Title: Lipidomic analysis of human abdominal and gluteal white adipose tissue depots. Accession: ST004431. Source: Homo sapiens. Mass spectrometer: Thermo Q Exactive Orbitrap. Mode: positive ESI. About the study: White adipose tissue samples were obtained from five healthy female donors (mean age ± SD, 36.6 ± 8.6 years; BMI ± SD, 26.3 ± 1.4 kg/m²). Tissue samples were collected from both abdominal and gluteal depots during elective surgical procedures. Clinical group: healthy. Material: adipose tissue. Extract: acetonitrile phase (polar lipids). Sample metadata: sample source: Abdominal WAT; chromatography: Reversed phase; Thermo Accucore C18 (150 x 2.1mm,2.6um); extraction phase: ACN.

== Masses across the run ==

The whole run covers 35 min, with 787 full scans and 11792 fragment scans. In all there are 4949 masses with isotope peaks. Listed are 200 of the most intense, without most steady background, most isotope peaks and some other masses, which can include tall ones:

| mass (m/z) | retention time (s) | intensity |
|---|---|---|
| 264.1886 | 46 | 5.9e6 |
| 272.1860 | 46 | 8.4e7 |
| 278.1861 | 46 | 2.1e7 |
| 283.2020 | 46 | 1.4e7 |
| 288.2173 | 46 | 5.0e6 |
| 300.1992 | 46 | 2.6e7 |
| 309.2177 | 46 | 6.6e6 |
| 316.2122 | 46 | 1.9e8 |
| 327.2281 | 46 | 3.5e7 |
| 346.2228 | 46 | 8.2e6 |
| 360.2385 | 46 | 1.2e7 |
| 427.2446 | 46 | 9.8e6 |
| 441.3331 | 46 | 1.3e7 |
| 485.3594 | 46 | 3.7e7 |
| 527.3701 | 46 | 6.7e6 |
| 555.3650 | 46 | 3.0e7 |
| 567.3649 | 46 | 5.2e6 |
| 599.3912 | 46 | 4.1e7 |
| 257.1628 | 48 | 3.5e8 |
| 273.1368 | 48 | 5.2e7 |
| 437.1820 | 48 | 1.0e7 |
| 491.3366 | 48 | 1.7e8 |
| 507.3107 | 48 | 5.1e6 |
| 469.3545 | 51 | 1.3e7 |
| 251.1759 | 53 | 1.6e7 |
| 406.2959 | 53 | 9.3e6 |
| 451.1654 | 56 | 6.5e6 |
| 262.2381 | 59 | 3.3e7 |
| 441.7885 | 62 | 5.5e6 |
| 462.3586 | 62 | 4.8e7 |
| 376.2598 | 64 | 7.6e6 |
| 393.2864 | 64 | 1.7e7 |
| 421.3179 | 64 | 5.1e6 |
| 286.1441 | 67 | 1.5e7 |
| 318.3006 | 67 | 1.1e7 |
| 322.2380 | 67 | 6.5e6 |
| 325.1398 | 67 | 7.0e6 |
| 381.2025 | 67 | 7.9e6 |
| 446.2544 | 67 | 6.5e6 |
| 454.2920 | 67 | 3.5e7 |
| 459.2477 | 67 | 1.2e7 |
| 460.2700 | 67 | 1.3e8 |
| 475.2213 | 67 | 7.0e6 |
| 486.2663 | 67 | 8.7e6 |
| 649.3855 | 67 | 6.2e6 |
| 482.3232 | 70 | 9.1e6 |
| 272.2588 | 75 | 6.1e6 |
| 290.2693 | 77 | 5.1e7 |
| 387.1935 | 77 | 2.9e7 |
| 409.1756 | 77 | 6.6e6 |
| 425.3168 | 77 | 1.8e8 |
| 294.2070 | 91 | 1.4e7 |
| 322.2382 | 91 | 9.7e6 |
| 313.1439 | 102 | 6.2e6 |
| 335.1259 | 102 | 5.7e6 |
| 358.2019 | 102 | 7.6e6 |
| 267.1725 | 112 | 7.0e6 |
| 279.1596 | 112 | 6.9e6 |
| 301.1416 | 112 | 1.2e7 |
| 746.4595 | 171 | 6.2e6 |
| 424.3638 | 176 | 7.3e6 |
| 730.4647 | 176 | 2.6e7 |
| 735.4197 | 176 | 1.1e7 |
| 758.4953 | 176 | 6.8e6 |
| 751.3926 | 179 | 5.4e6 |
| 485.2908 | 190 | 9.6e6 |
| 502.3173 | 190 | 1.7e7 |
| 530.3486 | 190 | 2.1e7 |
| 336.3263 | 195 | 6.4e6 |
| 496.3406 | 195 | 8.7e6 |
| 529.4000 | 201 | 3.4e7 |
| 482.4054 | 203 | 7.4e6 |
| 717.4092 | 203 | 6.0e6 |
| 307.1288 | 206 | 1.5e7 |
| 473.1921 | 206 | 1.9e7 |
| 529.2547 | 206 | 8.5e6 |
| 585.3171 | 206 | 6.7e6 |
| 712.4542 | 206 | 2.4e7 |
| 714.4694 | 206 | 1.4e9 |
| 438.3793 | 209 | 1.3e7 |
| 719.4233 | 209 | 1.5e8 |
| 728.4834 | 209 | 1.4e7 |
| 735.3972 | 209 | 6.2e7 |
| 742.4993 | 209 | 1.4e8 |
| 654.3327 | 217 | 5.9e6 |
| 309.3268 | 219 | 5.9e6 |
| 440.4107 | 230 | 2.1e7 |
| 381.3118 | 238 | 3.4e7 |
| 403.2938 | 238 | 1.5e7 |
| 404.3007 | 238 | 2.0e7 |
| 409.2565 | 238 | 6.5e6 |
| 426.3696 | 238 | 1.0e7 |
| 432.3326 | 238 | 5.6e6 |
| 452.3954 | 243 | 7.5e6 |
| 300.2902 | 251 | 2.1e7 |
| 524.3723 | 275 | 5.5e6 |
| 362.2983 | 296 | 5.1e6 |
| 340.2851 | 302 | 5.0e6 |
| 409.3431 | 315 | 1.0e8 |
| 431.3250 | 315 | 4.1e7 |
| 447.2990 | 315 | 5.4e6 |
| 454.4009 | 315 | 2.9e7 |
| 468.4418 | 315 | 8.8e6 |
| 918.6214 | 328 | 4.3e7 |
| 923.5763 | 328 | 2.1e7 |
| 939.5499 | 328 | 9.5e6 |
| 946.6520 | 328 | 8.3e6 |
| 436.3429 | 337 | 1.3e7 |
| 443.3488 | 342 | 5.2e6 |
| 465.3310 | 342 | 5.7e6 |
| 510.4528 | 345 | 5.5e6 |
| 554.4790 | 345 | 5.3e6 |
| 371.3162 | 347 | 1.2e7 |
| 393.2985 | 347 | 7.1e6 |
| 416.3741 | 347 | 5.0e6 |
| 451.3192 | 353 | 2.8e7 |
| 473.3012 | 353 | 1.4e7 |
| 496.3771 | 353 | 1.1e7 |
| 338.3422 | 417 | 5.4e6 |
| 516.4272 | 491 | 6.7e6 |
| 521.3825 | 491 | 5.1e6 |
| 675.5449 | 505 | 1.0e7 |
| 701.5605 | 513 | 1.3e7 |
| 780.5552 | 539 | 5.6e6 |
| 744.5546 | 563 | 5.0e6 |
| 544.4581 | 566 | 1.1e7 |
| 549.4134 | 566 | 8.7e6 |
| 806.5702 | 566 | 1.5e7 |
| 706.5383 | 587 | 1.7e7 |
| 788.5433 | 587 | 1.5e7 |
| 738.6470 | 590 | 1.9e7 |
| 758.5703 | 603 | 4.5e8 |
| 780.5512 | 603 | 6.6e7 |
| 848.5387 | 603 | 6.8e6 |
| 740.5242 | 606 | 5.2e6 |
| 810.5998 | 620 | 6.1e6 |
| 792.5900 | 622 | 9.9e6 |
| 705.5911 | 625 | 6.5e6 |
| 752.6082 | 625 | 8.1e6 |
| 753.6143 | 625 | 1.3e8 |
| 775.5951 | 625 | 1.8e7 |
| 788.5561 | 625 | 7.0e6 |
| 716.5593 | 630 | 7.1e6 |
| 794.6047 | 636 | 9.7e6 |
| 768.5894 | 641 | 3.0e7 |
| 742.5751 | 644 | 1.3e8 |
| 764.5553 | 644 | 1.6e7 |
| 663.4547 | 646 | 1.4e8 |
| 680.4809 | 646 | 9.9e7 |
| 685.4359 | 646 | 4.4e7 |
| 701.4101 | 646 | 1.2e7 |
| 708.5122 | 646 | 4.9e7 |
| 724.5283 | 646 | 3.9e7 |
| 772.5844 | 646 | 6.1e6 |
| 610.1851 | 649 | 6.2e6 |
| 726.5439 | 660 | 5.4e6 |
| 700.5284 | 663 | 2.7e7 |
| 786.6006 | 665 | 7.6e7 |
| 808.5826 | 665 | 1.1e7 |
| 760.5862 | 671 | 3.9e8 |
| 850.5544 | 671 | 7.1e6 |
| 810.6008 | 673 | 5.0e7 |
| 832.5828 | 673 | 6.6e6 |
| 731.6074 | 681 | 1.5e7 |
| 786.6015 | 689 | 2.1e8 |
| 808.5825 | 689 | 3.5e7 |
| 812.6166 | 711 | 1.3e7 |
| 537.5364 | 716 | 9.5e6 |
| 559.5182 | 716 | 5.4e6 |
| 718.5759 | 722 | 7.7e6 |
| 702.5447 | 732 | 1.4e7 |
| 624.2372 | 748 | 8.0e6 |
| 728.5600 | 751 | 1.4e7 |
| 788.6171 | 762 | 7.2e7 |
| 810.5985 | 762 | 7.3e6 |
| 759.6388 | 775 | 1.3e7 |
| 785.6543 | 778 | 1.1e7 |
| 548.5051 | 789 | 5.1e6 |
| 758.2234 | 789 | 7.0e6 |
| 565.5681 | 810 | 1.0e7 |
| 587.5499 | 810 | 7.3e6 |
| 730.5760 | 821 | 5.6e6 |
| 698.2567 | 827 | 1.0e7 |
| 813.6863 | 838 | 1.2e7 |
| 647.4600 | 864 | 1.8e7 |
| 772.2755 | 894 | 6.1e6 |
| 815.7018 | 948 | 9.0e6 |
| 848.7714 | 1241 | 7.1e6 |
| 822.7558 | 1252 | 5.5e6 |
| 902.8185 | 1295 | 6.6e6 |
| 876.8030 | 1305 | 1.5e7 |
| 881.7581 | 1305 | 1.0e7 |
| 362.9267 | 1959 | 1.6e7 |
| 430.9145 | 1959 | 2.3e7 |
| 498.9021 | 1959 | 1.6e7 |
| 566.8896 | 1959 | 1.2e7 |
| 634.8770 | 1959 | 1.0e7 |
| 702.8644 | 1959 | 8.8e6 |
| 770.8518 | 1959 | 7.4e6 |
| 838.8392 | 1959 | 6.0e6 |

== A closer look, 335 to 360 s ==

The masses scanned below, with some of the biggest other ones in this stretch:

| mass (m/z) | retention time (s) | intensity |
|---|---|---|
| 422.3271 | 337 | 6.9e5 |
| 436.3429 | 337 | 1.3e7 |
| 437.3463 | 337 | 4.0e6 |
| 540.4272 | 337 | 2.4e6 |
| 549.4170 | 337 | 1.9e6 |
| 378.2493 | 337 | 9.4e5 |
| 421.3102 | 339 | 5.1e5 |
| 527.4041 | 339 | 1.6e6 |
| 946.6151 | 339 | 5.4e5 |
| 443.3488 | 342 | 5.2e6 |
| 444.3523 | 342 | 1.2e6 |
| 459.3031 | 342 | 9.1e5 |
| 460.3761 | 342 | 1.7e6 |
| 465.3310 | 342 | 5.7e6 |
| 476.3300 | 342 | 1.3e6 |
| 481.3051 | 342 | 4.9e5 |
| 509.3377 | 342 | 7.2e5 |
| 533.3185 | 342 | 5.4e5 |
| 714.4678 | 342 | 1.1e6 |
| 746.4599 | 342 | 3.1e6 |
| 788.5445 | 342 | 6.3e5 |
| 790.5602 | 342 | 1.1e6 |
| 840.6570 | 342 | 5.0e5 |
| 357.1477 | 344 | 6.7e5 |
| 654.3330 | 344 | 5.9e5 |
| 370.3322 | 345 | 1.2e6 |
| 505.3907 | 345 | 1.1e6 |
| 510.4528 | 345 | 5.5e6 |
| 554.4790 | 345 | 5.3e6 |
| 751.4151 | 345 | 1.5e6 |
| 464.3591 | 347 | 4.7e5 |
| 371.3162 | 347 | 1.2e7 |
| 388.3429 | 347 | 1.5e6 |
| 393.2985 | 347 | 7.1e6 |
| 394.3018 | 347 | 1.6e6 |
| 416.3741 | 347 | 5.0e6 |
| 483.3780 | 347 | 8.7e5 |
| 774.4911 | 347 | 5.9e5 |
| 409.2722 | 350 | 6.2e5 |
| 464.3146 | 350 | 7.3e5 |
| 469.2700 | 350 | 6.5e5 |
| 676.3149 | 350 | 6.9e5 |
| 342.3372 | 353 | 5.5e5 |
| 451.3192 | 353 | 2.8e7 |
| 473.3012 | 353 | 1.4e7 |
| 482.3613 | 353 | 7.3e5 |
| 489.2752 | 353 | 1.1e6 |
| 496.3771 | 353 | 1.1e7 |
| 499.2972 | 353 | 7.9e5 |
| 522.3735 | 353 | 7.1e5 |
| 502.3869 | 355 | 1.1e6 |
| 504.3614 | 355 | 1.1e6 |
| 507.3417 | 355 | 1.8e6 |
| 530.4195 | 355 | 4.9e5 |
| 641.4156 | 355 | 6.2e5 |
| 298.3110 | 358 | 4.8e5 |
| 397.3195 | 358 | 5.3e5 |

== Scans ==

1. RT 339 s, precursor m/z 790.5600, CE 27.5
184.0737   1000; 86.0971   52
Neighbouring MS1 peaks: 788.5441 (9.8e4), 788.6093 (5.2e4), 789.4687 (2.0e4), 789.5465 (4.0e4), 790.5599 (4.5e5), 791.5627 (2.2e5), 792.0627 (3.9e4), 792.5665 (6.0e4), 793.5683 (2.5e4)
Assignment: Ion C42H81NO10P+, likely [M+H]+ of C42H80NO10P; structure open. Likely class: Glycerophospholipids.
Peak formulas, by exact mass:
86.0971 C5H12N+
184.0737 C5H15NO4P+

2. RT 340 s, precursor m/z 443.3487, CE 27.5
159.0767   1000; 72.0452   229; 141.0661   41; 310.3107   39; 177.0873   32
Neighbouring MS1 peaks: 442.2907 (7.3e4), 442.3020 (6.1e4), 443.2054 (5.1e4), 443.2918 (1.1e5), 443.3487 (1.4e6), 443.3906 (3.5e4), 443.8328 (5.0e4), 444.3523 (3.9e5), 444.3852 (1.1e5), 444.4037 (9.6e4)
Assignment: Level 4: C24H46N2O5 | [M+H]+.
Peak formulas, by exact mass:
72.0452 C3H6NO+
141.0661 C6H9N2O2+
159.0767 C6H11N2O3+

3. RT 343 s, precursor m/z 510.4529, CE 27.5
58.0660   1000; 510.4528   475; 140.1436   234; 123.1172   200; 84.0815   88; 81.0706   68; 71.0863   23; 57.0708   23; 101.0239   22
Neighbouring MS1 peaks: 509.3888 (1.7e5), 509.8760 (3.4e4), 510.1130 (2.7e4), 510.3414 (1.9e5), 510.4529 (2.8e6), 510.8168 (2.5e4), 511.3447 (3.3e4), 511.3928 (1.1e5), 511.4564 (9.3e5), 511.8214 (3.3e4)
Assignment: By mass alone: 140.1436 C9H18N+, 123.1172 C9H15+, 84.0815 C5H10N+, 81.0706 C6H9+. No formula scored well. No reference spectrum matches.

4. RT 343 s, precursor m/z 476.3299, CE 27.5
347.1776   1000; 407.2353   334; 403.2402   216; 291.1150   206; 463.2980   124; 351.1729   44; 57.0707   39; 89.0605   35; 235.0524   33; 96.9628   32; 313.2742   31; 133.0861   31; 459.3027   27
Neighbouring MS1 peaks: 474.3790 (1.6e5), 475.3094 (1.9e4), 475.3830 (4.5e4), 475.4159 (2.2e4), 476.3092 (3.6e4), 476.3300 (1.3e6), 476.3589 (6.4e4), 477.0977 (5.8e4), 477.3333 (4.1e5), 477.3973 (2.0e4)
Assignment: Tentatively bis(2,4-ditert-butylphenyl) hydrogen phosphite, CC(C)(C)c1ccc(OP(O)Oc2ccc(C(C)(C)C)cc2C(C)(C)C)c(C(C)(C)C)c1 (C28H43O3P, [M+NH4]+). Likely class: Benzene and substituted derivatives.
Chance of each structure for C28H43O3P [M+NH4]+:
bis(2,4-ditert-butylphenyl) hydrogen phosphite, CC(C)(C)c1ccc(OP(O)Oc2ccc(C(C)(C)C)cc2C(C)(C)C)c(C(C)(C)C)c1, p=57%
none of these, p=43%
Peak formulas, by exact mass:
291.1150 C16H20O3P+
347.1776 C20H28O3P+
403.2402 C24H36O3P+

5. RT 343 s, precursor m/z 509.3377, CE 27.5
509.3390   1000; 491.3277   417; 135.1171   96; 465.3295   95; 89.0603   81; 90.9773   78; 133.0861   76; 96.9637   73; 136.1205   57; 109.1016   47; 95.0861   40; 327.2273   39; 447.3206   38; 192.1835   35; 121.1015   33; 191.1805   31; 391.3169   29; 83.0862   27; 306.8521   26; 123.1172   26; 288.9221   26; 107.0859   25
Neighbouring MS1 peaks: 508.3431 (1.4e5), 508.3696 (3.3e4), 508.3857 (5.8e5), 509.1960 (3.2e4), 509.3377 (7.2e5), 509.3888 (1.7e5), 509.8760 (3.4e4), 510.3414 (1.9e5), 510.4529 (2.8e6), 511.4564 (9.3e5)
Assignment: Mass differences fit H2O to 491.3277. By mass alone: 135.1171 C10H15+, 133.0861 C6H13O3+, 123.1172 C9H15+, 121.1015 C9H13+, 109.1016 C8H13+, 107.0859 C8H11+, 95.0861 C7H11+, 89.0603 C4H9O2+, 83.0862 C6H11+. Commonly read as 133.0861 (polyethylene glycol unit), 89.0603 (polyethylene glycol unit), though other structures fit. No formula scored well. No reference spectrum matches.

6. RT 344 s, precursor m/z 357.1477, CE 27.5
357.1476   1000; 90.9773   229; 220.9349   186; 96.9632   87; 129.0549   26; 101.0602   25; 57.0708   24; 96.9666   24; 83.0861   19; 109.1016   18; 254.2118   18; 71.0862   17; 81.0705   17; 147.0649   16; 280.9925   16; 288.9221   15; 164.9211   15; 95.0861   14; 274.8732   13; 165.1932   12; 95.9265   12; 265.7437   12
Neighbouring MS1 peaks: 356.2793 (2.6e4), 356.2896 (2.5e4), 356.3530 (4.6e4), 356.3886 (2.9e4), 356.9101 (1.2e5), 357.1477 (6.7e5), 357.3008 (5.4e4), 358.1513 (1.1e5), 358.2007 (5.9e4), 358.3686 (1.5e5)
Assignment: By mass alone: 129.0549 C6H9O3+, 109.1016 C8H13+, 101.0602 C5H9O2+, 95.0861 C7H11+, 83.0861 C6H11+, 81.0705 C6H9+, 71.0862 C5H11+. No formula scored well. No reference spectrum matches.

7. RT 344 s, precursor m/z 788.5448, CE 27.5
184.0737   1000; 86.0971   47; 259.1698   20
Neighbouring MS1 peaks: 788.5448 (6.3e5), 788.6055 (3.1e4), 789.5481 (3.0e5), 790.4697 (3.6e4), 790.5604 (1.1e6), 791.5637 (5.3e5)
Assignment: Likely the lipid PS 36:2 (C42H78NO10P, [M+H]+).
Peak formulas, by exact mass:
86.0971 C5H12N+
184.0737 C5H15NO4P+

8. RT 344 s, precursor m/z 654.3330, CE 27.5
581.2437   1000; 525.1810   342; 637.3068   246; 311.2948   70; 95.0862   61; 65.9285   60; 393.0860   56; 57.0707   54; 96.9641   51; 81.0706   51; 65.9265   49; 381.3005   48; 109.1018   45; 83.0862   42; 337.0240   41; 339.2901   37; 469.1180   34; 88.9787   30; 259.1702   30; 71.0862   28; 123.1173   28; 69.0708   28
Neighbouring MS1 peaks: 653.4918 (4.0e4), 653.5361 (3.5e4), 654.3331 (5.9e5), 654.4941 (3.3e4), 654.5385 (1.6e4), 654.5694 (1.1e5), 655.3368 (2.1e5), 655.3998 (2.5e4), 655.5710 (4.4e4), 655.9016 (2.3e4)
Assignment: Best ion formula, uncertain: C33H54NO8P2+. The call may need more than this one scan.
Chance of each structure for C33H50O8P2 [M+NH4]+:
CC(C)(C)c1ccc(OP2(=O)OCC3(CO2)COP(=O)(Oc2ccc(C(C)(C)C)cc2C(C)(C)C)OC3)c(C(C)(C)C)c1, p=34%
none of these, p=66%
Peak formulas, by exact mass:
57.0707 C4H9+
81.0706 C6H9+
83.0862 C6H11+
95.0862 C7H11+
109.1018 C8H13+
381.3005 C23H41O4+
525.1810 C25H35O8P2+
581.2437 C29H43O8P2+
637.3068 C33H51O8P2+

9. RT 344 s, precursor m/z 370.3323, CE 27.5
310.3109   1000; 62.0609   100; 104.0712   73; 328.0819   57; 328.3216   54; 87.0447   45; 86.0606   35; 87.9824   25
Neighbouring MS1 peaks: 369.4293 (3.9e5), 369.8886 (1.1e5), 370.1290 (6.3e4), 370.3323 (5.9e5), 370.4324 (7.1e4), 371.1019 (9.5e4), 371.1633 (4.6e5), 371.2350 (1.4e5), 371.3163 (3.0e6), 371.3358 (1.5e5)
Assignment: Ion C22H44NO3+, likely [M+H]+ of C22H43NO3; structure open.
Chance of each structure for C22H43NO3 [M+H]+:
2-(octadecanoylamino)ethyl acetate, CCCCCCCCCCCCCCCCCC(=O)NCCOC(C)=O, p=21%
none of these, p=79%
Peak formulas, by exact mass:
62.0609 C2H8NO+
87.0447 C4H7O2+
104.0712 C4H10NO2+
310.3109 C20H40NO+
328.3216 C20H42NO2+

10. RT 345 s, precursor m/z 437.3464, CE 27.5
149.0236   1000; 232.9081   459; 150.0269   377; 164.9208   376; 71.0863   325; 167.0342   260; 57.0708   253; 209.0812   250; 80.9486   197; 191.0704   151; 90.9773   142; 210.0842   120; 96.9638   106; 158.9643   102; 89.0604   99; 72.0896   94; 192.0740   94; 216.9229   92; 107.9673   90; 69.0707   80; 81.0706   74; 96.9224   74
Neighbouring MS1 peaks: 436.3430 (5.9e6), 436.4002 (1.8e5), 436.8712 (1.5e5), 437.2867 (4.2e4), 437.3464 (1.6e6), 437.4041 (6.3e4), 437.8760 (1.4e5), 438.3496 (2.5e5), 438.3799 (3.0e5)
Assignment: [M+NH4]+ of C26H42O4; a weak lead is Diisononyl phthalate, CC(C)CCCCCCOC(=O)c1ccccc1C(=O)OCCCCCCC(C)C or something close to it. Likely class: Benzene and substituted derivatives. What was isolated is the M+1 isotope of that ion.

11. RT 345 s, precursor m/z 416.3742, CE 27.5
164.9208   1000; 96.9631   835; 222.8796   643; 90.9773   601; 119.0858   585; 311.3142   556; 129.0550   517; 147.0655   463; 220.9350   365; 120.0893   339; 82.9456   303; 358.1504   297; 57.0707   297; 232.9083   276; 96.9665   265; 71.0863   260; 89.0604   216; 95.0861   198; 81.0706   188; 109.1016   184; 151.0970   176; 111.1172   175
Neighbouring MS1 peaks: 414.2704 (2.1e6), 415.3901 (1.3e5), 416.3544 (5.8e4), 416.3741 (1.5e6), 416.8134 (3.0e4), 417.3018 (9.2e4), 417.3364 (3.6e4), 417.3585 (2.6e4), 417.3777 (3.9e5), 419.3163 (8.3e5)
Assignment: Best ion formula, uncertain: C24H50NO4+. Some main peaks are unassigned, so the spectrum may be mixed.

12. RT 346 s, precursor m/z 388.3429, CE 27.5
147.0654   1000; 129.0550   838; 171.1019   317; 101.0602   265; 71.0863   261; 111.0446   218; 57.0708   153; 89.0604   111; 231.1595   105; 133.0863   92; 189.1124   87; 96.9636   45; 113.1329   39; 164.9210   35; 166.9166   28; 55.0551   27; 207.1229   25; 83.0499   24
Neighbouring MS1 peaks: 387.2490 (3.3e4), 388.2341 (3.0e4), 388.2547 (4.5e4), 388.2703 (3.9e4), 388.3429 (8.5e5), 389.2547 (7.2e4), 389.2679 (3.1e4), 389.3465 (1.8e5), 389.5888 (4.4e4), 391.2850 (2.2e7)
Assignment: Composition C22H46NO4+; not identified further.
Peak formulas, by exact mass:
57.0708 C4H9+
71.0863 C5H11+
101.0602 C5H9O2+
111.0446 C6H7O2+
129.0550 C6H9O3+
147.0654 C6H11O4+
171.1019 C9H15O3+
189.1124 C9H17O4+
231.1595 C12H23O4+

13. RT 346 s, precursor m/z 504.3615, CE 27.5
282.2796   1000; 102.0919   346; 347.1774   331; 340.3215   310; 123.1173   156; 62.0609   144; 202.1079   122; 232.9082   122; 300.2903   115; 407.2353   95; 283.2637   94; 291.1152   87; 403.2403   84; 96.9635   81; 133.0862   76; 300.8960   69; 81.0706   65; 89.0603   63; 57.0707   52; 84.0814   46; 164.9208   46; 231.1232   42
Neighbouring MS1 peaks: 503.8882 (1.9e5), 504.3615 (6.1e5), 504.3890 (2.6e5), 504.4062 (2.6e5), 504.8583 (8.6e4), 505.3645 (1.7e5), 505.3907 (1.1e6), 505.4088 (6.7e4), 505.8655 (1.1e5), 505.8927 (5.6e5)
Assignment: By mass alone: 133.0862 C6H13O3+, 123.1173 C9H15+, 102.0919 C5H12NO+, 89.0603 C4H9O2+, 81.0706 C6H9+. No formula scored well. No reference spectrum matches. The spectrum may be mixed.

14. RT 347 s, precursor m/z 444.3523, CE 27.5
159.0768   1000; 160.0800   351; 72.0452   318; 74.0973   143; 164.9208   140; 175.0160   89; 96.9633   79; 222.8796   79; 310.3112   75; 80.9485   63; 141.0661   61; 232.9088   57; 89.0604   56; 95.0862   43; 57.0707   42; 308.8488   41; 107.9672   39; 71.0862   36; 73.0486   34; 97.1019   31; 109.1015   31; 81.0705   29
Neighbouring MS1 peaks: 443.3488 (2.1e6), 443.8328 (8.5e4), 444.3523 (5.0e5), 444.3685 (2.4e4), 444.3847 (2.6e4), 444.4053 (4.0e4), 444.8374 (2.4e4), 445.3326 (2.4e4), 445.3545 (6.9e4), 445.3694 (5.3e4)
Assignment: By mass alone: 159.0768 C6H11N2O3+, 141.0661 C6H9N2O2+, 89.0604 C4H9O2+. No formula scored well. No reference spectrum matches.

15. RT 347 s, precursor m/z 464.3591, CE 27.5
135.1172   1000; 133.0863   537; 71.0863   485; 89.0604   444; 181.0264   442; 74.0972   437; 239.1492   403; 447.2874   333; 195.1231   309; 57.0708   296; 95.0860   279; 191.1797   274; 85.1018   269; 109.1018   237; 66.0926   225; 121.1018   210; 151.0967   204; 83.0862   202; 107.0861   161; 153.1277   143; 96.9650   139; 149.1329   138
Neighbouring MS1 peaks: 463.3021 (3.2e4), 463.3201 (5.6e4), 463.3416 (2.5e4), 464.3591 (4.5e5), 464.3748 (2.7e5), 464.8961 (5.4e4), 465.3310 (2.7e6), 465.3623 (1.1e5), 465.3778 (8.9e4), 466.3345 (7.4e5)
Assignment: Best ion formula, uncertain: C24H50NO7+. The call may need more than this one scan.
Peak formulas, by exact mass:
57.0708 C4H9+
71.0863 C5H11+
83.0862 C6H11+
85.1018 C6H13+
95.0860 C7H11+
107.0861 C8H11+
109.1018 C8H13+
121.1018 C9H13+
135.1172 C10H15+
149.1329 C11H17+
151.0967 C6H15O4+
153.1277 C10H17O+
191.1797 C14H23+
195.1231 C8H19O5+
239.1492 C10H23O6+

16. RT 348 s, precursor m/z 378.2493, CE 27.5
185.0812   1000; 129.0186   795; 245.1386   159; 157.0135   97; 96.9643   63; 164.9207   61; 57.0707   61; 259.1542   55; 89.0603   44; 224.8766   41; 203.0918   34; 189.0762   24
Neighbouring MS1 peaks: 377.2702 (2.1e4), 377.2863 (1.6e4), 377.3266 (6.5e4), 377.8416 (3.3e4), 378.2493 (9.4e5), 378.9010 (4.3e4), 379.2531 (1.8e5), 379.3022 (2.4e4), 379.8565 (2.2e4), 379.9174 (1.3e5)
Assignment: Likely Tributyl citrate, CCCCOC(=O)CC(O)(CC(=O)OCCCC)C(=O)OCCCC (C18H32O7, [M+NH4]+).
Chance of each structure for C18H32O7 [M+NH4]+:
Tributyl citrate, CCCCOC(=O)CC(O)(CC(=O)OCCCC)C(=O)OCCCC, p=73%
tris(2-methylpropyl) 2-hydroxypropane-1,2,3-tricarboxylate, CC(C)COC(=O)CC(O)(CC(=O)OCC(C)C)C(=O)OCC(C)C, p=5%
dibutyl 2-(1-butylperoxyethenyl)-2-hydroxybutanedioate, C=C(OOCCCC)C(O)(CC(=O)OCCCC)C(=O)OCCCC, p=3%
none of these, p=19%
Peak formulas, by exact mass:
57.0707 C4H9+ (*CCCC)
89.0603 C4H9O2+
129.0186 C5H5O4+
157.0135 C6H5O5+
185.0812 C9H13O4+
245.1386 C12H21O5+ (*C(O)(CC(=O)OCCCC)C(=O)OCCCC)
259.1542 C13H23O5+

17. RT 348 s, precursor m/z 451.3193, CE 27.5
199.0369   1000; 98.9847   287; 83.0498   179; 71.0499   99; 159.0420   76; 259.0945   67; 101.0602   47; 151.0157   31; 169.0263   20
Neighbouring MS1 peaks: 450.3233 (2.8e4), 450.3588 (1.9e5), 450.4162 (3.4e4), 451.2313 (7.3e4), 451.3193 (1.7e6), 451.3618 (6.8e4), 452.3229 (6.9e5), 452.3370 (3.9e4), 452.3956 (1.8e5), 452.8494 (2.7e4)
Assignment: Candidate ion formulas, none certain: C23H48O6P+ 0.82. If right, neutral C23H47O6P, [M+H]+. If C23H48O6P+: fragment formulas: 199.0369 C5H12O6P+, 159.0420 C3H12O5P+, 101.0602 C5H9O2+, 98.9847 H4O4P+, 83.0498 C5H7O+, 71.0499 C4H7O+. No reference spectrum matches.

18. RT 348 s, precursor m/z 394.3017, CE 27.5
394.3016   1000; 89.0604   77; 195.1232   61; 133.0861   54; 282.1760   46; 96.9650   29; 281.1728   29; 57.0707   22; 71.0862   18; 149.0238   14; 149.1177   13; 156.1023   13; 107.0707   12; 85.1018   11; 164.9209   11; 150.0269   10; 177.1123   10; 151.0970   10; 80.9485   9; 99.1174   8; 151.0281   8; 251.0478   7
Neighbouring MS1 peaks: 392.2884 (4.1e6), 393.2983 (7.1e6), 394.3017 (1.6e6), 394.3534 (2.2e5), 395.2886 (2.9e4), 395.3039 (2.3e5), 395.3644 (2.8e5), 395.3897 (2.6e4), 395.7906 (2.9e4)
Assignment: Tentatively Di(2-ethylhexyl) adipate, CCCCC(CC)COC(=O)CCCCC(=O)OCC(CC)CCCC (C22H42O4, [M+Na]+). Likely class: Fatty Acyls. What was isolated is the M+1 isotope of that ion.

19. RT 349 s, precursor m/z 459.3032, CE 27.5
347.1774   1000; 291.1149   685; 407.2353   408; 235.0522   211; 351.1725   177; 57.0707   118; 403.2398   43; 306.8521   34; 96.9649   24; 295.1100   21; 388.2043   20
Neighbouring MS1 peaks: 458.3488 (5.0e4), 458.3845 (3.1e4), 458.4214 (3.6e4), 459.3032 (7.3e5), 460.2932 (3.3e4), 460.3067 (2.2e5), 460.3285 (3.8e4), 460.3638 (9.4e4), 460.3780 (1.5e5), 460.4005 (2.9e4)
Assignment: Elutes with scan 4, and the two masses fit one molecule, C28H43O3P, as [M+NH4]+ there and [M+H]+ here. So this ion is probably C28H44O3P+.

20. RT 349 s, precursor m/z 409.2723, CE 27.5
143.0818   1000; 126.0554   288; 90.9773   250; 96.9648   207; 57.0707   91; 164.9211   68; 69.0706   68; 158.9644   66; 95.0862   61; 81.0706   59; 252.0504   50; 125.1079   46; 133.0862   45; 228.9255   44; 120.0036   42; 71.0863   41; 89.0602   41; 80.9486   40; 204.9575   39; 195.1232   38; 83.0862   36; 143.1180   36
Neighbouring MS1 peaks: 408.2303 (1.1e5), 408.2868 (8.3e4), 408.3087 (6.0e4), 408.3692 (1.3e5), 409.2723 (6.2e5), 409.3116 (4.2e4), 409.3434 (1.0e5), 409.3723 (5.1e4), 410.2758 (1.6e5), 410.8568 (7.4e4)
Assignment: Appears at about the same time as scan 12, and the two masses fit one molecule, C22H42O4, as [M+NH4]+ there and [M+K]+ here. That would make the ion C22H42KO4+.

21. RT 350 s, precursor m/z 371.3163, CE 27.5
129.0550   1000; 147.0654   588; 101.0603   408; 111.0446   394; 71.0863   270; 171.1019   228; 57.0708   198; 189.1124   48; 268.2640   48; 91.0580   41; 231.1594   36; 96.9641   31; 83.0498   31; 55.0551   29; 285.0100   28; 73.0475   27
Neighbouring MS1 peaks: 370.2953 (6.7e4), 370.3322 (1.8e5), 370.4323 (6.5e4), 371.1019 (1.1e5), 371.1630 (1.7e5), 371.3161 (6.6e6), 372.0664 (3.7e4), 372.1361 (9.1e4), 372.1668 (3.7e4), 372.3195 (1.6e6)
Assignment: Comes out with scan 12, and the two masses fit one molecule, C22H42O4, as [M+NH4]+ there and [M+H]+ here. C22H42O4, [M+H]+: Di(2-ethylhexyl) adipate or an isomer (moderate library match). CCCCC(CC)COC(=O)CCCCC(=O)OCC(CC)CCCC.
Peak formulas, by exact mass:
55.0551 C4H7+
57.0708 C4H9+
71.0863 C5H11+
83.0498 C5H7O+
101.0603 C5H9O2+
111.0446 C6H7O2+
129.0550 C6H9O3+
147.0654 C6H11O4+

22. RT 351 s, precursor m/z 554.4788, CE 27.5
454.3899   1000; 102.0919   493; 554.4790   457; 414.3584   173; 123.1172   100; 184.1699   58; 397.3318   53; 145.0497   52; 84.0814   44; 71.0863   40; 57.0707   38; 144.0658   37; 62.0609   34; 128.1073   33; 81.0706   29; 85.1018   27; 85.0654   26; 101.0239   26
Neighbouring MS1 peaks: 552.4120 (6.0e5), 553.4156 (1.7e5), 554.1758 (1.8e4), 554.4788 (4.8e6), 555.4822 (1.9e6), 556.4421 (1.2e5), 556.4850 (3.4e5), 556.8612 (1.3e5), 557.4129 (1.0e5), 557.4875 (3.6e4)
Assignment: Composition C33H64NO5+; not identified further. Likely class: Fatty Acyls.
Peak formulas, by exact mass:
71.0863 C5H11+
84.0814 C5H10N+
102.0919 C5H12NO+
123.1172 C9H15+
145.0497 C6H9O4+
184.1699 C11H22NO+
397.3318 C24H45O4+
414.3584 C24H48NO4+
454.3899 C27H52NO4+
554.4790 C33H64NO5+ precursor

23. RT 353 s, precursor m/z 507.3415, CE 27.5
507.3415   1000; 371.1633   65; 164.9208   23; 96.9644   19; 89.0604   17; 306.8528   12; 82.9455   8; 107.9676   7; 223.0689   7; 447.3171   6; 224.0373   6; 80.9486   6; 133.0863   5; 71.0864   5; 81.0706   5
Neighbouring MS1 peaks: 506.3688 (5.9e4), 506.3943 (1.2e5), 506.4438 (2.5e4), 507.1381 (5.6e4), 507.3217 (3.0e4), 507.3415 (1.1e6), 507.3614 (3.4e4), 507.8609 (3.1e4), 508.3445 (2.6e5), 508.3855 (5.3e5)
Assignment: By mass alone: 133.0863 C6H13O3+, 89.0604 C4H9O2+, 81.0706 C6H9+. Commonly read as 89.0604 (polyethylene glycol unit), though other structures fit. No formula scored well. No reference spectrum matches.

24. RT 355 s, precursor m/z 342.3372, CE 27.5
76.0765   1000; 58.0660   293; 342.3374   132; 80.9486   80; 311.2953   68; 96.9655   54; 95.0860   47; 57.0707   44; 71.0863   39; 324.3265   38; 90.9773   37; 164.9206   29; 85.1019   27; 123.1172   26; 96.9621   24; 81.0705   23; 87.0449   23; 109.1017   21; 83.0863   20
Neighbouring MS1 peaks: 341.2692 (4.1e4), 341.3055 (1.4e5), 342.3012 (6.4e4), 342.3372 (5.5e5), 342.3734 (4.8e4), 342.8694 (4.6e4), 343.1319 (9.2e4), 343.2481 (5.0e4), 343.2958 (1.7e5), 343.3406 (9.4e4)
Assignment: Ion C21H44NO2+, likely [M+H]+ of C21H43NO2; structure open. Likely class: Fatty Acyls.
Chance of each structure for C21H43NO2 [M+H]+:
N-(2-hydroxypropyl)octadecanamide, CCCCCCCCCCCCCCCCCC(=O)NCC(C)O, p=48%
none of these, p=52%
Peak formulas, by exact mass:
57.0707 C4H9+
58.0660 C3H8N+
76.0765 C3H10NO+
95.0860 C7H11+
311.2953 C20H39O2+
342.3374 C21H44NO2+ precursor

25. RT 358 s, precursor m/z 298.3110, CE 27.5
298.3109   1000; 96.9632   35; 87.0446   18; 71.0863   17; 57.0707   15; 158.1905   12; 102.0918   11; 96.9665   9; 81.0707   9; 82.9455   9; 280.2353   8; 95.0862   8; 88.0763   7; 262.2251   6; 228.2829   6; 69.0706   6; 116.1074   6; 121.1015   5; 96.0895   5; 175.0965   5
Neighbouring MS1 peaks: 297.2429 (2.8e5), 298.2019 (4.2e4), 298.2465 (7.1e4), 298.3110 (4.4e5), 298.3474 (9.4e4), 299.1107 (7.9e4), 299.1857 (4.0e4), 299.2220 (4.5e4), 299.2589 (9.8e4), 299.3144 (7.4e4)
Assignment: Best ion formula, uncertain: C19H40NO+.

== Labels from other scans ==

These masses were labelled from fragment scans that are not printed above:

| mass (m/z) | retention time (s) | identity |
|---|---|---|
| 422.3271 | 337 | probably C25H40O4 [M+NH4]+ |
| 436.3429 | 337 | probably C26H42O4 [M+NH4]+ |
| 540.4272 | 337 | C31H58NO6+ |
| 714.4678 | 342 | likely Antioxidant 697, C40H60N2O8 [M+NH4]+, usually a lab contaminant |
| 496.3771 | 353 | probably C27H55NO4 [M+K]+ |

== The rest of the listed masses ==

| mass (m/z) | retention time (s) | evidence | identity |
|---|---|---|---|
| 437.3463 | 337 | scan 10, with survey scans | probably an isotope peak of 436.3429 |
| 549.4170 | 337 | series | probably a PEG-type polymer or detergent, in a series with steps of C2H4O |
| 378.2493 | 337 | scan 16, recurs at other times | likely Tributyl citrate, C18H32O7 [M+NH4]+, usually a lab contaminant (perhaps background, or a peak's tail) |
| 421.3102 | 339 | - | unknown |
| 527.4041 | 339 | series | probably a PEG-type polymer or detergent, in a series with steps of C2H4O |
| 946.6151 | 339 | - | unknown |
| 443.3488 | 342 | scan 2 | probably C24H46N2O5 [M+H]+ |
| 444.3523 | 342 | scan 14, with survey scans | probably an isotope peak of 443.3488 |
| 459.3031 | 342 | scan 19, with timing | probably [M+H]+ of the molecule that gives 476.3300 (C28H43O3P), usually a lab contaminant |
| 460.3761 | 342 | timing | probably [M+NH4]+ of the molecule that gives 443.3488 (C24H46N2O5) |
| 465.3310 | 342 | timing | probably [M+Na]+ of the molecule that gives 443.3488 (C24H46N2O5) |
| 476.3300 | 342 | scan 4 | tentatively bis(2,4-ditert-butylphenyl) hydrogen phosphite, C28H43O3P [M+NH4]+, usually a lab contaminant |
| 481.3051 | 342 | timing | probably [M+K]+ of the molecule that gives 443.3488 (C24H46N2O5) |
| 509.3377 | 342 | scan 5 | unknown |
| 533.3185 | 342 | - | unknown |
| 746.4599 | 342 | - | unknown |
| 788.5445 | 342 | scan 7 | likely PS 36:2, C42H78NO10P [M+H]+ |
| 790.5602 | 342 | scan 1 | probably C42H80NO10P [M+H]+ |
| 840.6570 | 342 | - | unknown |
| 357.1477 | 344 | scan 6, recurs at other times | unknown (perhaps background, or a peak's tail) |
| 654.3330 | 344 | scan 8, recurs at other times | tentatively C33H54NO8P2+ (perhaps background, or a peak's tail) |
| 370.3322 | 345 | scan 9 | probably C22H43NO3 [M+H]+ |
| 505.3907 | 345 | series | probably a PEG-type polymer or detergent, in a series with steps of C2H4O |
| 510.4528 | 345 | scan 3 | unknown |
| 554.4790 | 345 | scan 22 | C33H64NO5+ |
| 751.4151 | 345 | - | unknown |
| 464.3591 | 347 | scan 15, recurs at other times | tentatively C24H50NO7+ (perhaps background, or a peak's tail) |
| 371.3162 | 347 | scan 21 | tentatively Di(2-ethylhexyl) adipate or an isomer, C22H42O4 [M+H]+, usually a lab contaminant |
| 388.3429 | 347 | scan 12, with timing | probably [M+NH4]+ of the molecule that gives 371.3162 (tentatively Di(2-ethylhexyl) adipate or an isomer), usually a lab contaminant |
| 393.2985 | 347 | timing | probably [M+Na]+ of the molecule that gives 371.3162 (tentatively Di(2-ethylhexyl) adipate or an isomer), usually a lab contaminant |
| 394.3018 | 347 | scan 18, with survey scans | probably an isotope peak of 393.2985 |
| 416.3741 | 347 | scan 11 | tentatively C24H50NO4+ (the spectrum may be mixed) |
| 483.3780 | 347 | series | probably a PEG-type polymer or detergent, in a series with steps of C2H4O |
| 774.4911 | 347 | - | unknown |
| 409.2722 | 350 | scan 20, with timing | probably [M+K]+ of the molecule that gives 371.3162 (tentatively Di(2-ethylhexyl) adipate or an isomer), usually a lab contaminant |
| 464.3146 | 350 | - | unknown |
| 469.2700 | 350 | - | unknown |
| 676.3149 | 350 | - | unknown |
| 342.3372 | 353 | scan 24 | probably C21H43NO2 [M+H]+ |
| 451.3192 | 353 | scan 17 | unknown |
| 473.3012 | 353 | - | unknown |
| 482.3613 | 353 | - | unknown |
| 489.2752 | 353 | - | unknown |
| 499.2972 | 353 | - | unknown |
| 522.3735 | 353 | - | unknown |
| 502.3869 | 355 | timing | probably [M+2Na-H]+ of the molecule that gives 496.3771 (C27H55NO4) |
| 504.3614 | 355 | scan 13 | unknown |
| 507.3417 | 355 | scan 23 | unknown |
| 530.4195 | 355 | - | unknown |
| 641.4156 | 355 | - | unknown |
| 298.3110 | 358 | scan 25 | tentatively C19H40NO+ |
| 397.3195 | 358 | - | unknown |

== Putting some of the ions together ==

- At 342 s, 2 masses probably come from one molecule, tentatively bis(2,4-ditert-butylphenyl) hydrogen phosphite (C28H43O3P), usually a lab contaminant: 476.3300 [M+NH4]+ and 459.3031 [M+H]+.
- At 342 s, 4 masses probably come from one molecule, C24H46N2O5: 443.3488 [M+H]+, 465.3310 [M+Na]+, 460.3761 [M+NH4]+ and 481.3051 [M+K]+.
- At 347 s, 4 masses probably come from one molecule, tentatively Di(2-ethylhexyl) adipate or an isomer (C22H42O4), usually a lab contaminant: 371.3162 [M+H]+, 393.2985 [M+Na]+, 388.3429 [M+NH4]+ and 409.2722 [M+K]+.
- At 353 s, 2 masses probably come from one molecule, C27H55NO4: 496.3771 [M+K]+ and 502.3869 [M+2Na-H]+.